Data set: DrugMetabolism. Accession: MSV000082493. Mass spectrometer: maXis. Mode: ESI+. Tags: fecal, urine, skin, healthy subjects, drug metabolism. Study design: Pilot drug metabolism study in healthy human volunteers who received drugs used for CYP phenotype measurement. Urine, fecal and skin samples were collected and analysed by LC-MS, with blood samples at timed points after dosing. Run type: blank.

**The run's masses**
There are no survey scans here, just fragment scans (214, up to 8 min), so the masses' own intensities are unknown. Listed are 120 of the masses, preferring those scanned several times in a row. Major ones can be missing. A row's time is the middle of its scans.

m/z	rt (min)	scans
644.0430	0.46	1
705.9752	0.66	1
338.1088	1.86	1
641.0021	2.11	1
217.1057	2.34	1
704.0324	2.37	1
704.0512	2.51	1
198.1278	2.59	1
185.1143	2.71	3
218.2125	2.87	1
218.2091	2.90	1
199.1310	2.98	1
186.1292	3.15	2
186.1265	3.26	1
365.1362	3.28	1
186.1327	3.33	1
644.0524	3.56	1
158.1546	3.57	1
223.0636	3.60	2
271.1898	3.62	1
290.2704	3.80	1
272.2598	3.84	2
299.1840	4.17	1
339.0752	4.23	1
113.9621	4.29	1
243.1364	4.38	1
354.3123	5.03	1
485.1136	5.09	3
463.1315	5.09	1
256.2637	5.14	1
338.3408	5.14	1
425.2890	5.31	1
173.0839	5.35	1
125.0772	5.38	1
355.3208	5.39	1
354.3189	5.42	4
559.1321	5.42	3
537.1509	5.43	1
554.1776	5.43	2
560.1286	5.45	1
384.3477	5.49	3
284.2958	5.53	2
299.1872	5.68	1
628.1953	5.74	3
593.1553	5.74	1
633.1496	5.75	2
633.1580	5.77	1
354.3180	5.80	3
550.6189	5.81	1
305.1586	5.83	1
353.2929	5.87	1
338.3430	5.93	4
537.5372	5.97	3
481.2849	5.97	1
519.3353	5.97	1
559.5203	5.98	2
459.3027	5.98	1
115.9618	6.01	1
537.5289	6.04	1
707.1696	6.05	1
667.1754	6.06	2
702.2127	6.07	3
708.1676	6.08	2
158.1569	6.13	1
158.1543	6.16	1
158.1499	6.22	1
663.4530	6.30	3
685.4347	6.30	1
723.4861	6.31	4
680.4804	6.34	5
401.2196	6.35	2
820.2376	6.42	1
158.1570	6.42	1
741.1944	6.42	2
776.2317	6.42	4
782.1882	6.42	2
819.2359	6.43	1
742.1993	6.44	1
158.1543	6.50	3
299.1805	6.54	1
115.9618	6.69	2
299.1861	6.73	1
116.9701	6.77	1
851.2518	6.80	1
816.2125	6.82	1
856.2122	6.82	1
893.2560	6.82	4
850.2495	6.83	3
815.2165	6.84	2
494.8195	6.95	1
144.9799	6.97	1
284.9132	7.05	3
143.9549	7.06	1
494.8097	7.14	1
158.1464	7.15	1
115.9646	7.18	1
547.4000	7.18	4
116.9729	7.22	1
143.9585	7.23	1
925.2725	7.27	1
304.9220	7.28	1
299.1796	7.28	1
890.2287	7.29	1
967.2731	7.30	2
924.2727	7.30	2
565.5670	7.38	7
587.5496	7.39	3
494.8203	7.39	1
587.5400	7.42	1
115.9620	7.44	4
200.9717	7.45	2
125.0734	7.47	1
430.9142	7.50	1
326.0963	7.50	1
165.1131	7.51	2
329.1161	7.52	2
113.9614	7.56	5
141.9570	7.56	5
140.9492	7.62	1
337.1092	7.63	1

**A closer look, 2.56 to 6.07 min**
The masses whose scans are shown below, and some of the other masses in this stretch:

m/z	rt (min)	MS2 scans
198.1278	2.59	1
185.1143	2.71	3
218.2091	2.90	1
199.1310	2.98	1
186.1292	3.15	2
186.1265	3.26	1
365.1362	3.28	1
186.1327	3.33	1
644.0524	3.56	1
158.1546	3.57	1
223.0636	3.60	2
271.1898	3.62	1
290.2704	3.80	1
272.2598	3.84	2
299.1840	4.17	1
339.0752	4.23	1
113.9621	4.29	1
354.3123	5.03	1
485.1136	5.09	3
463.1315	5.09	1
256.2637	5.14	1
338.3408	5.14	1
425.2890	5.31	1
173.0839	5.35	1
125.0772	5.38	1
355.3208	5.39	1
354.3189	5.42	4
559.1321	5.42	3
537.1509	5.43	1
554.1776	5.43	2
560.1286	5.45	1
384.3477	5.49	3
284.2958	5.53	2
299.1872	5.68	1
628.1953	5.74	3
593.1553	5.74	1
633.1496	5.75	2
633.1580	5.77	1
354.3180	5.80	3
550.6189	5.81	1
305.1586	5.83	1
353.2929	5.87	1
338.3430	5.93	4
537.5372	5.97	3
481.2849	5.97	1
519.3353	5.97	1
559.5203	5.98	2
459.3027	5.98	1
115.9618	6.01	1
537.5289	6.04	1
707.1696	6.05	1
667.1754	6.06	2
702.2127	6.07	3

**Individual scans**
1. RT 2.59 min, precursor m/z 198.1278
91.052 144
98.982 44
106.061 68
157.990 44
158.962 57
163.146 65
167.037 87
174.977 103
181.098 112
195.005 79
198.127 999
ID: Ion formula C14H16N+; adduct and structure open.

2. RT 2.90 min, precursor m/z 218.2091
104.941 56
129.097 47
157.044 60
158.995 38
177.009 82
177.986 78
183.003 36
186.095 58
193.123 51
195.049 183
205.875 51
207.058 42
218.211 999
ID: Tentative composition C12H28NO2+. This scan alone may not settle the call.

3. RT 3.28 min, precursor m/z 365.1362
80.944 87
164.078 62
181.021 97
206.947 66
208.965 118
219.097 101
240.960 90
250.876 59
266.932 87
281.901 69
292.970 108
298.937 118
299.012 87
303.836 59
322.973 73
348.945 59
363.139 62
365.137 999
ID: Tentative composition C20H22NaO5+. This ion alone may not settle the call.

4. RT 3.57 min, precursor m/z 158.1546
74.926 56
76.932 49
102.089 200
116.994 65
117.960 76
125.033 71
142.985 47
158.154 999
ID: Tentative composition C9H20NO+. This scan alone may not settle the call.

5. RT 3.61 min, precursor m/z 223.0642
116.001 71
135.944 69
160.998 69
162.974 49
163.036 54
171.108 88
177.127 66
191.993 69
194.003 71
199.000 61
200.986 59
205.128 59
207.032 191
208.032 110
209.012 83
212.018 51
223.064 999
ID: Likely siloxane background ion. This scan alone may not settle the call.

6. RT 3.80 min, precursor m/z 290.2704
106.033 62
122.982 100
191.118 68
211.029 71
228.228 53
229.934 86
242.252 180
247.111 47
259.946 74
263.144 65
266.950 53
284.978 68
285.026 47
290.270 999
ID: Tentative composition C16H36NO3+. This scan alone may not settle the call.

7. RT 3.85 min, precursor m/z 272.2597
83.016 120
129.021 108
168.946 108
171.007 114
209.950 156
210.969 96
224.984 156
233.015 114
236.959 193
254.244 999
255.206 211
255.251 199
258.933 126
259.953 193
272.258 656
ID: Tentative composition C16H34NO2+.

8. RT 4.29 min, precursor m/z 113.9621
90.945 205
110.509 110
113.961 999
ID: Likely inorganic or metal-containing ion. This scan alone may not settle the call.

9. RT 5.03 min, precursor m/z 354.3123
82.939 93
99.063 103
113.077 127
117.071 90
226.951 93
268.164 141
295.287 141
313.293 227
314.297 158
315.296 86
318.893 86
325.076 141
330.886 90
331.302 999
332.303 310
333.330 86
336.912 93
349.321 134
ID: Ion formula C23H41NNa+; adduct and structure open. This ion alone may not settle the call. Some main peaks are unassigned, so the spectrum may be mixed.

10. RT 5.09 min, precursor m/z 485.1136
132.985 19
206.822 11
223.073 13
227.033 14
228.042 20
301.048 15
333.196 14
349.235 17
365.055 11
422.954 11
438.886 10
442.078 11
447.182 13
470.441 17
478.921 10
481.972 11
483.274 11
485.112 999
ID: Ion formula C23H21F3N2NaO3S+; adduct and structure open. This ion alone may not settle the call.

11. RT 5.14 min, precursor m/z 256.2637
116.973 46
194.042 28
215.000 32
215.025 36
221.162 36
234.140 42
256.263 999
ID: Tentative composition C16H34NO+. This scan alone may not settle the call.

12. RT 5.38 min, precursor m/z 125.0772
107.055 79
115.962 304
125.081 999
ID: Likely inorganic or metal-containing ion. This scan alone may not settle the call.

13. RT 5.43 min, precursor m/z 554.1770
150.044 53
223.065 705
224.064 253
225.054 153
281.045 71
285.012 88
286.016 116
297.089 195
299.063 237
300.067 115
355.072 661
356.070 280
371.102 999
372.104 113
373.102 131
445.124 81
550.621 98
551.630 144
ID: Likely siloxane background ion. This scan alone may not settle the call.

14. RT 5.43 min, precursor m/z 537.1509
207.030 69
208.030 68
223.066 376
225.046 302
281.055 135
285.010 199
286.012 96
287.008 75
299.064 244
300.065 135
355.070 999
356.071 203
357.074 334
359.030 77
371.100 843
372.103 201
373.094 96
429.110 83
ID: Likely siloxane background ion.

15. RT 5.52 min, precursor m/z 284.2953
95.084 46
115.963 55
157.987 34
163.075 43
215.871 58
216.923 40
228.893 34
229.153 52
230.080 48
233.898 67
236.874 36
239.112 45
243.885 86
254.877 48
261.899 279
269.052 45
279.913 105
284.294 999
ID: Tentative composition C18H38NO+. This scan alone may not settle the call.

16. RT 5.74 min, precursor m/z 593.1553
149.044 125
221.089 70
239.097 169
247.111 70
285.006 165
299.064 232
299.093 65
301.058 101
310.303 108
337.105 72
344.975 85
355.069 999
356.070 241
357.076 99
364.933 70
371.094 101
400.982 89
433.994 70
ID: Likely siloxane background ion. This scan alone may not settle the call.

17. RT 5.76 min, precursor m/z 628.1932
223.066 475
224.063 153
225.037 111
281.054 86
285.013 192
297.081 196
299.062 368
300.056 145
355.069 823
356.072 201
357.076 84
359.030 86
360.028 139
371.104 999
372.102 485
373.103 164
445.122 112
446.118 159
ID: Likely siloxane background ion.

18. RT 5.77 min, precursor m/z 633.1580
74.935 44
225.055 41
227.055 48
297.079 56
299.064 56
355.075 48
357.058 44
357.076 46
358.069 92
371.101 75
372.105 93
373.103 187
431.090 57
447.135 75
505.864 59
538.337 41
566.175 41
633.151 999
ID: Formula candidates: C31H30NaO13+ 0.10. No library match.

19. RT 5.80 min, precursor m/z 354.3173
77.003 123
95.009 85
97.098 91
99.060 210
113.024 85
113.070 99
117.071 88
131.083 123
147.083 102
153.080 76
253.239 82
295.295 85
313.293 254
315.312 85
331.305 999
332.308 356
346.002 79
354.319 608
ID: No confident formula. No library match.

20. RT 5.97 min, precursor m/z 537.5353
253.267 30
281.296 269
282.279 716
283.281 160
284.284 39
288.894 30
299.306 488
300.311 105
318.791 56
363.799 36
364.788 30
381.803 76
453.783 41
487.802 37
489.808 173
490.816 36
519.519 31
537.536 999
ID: C34H69N2O2+; most likely C34H68N2O2 as [M+H]+. No structure assigned.
Peaks: 281.296 C18H37N2+; 282.279 C18H36NO+; 299.306 C18H39N2O+; 519.519 C34H67N2O+ (loss of H2O); 537.536 C34H69N2O2+ precursor
Candidates for C34H68N2O2 [M+H]+, with the chance of each: N-[2-(hexadecanoylamino)ethyl]hexadecanamide, CCCCCCCCCCCCCCCC(=O)NCCNC(=O)CCCCCCCCCCCCCCC (0.22); 2-hexyl-N-[2-(2-hexyldecanoylamino)ethyl]decanamide, CCCCCCCCC(CCCCCC)C(=O)NCCNC(=O)C(CCCCCC)CCCCCCCC (0.04); none of these (0.74)

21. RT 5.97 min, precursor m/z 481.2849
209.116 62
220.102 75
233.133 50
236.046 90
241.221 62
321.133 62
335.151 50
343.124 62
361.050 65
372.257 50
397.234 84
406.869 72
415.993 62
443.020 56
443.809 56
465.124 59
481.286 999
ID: Tentative composition C28H43NaO3P+. This ion alone may not settle the call.

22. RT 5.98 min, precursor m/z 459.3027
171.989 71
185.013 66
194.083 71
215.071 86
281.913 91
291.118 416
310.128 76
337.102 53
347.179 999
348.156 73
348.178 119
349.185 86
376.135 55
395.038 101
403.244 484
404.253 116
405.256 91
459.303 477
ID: Tentative composition C30H39N2O2+. Some main peaks are unassigned, so the spectrum may be mixed.

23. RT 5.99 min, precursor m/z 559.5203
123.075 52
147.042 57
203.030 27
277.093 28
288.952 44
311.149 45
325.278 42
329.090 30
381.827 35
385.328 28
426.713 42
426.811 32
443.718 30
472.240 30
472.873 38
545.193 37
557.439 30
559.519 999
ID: Appears at about the same time as scan 20, and the two masses fit one molecule, C34H68N2O2, as [M+H]+ there and [M+Na]+ here. The ion is then C34H68N2NaO2+.

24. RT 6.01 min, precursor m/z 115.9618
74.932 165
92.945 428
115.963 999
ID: Likely inorganic or metal-containing ion. This scan alone may not settle the call.

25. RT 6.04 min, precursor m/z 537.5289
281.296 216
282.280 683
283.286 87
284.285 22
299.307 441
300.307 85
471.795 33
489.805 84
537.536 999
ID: [M+H]+ of C34H68N2O2; a weak lead is N-[2-(hexadecanoylamino)ethyl]hexadecanamide, CCCCCCCCCCCCCCCC(=O)NCCNC(=O)CCCCCCCCCCCCCCC or something close to it. Class: Fatty Acyls.
Peaks: 281.296 C18H37N2+; 282.280 C18H36NO+; 299.307 C18H39N2O+; 537.536 C34H69N2O2+ precursor

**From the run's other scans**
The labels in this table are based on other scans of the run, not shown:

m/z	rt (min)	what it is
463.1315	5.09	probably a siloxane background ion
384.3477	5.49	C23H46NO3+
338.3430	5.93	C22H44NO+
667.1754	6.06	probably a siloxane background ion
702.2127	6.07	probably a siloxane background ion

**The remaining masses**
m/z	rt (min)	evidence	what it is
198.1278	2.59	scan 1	probably C14H16N+
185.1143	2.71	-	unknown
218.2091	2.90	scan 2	tentatively C12H28NO2+
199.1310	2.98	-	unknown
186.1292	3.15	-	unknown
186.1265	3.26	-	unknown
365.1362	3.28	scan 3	tentatively C20H22NaO5+
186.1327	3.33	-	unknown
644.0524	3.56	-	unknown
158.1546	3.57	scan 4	tentatively C9H20NO+
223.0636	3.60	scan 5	probably a siloxane background ion
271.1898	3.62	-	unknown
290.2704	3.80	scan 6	tentatively C16H36NO3+
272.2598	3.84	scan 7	tentatively C16H34NO2+
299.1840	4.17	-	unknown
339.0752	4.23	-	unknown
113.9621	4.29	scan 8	probably an inorganic or metal-containing ion
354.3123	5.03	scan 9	probably C23H41NNa+ (the spectrum may be mixed)
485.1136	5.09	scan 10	probably C23H21F3N2NaO3S+
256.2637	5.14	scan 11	tentatively C16H34NO+
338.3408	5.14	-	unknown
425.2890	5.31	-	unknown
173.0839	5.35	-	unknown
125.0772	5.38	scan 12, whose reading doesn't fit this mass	unknown
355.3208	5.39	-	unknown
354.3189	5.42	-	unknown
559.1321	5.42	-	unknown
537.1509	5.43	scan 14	probably a siloxane background ion
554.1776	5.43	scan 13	probably a siloxane background ion
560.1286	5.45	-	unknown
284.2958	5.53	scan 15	tentatively C18H38NO+
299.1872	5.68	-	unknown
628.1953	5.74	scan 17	probably a siloxane background ion
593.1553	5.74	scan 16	probably a siloxane background ion
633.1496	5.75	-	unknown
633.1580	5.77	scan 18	unknown
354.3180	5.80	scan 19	unknown
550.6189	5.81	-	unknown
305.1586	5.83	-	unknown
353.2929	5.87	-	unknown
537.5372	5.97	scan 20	probably C34H68N2O2 [M+H]+
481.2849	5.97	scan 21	tentatively C28H43NaO3P+
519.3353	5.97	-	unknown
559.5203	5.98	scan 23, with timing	probably [M+Na]+ of the molecule that gives 537.5372 (C34H68N2O2)
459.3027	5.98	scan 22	tentatively C30H39N2O2+ (the spectrum may be mixed)
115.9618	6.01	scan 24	probably an inorganic or metal-containing ion
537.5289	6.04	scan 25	tentatively N-[2-(hexadecanoylamino)ethyl]hexadecanamide or an isomer, C34H68N2O2 [M+H]+, usually a lab contaminant
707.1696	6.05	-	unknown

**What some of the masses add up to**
- At 5.97 min, 2 masses probably come from one molecule, C34H68N2O2: 537.5372 [M+H]+ and 559.5203 [M+Na]+.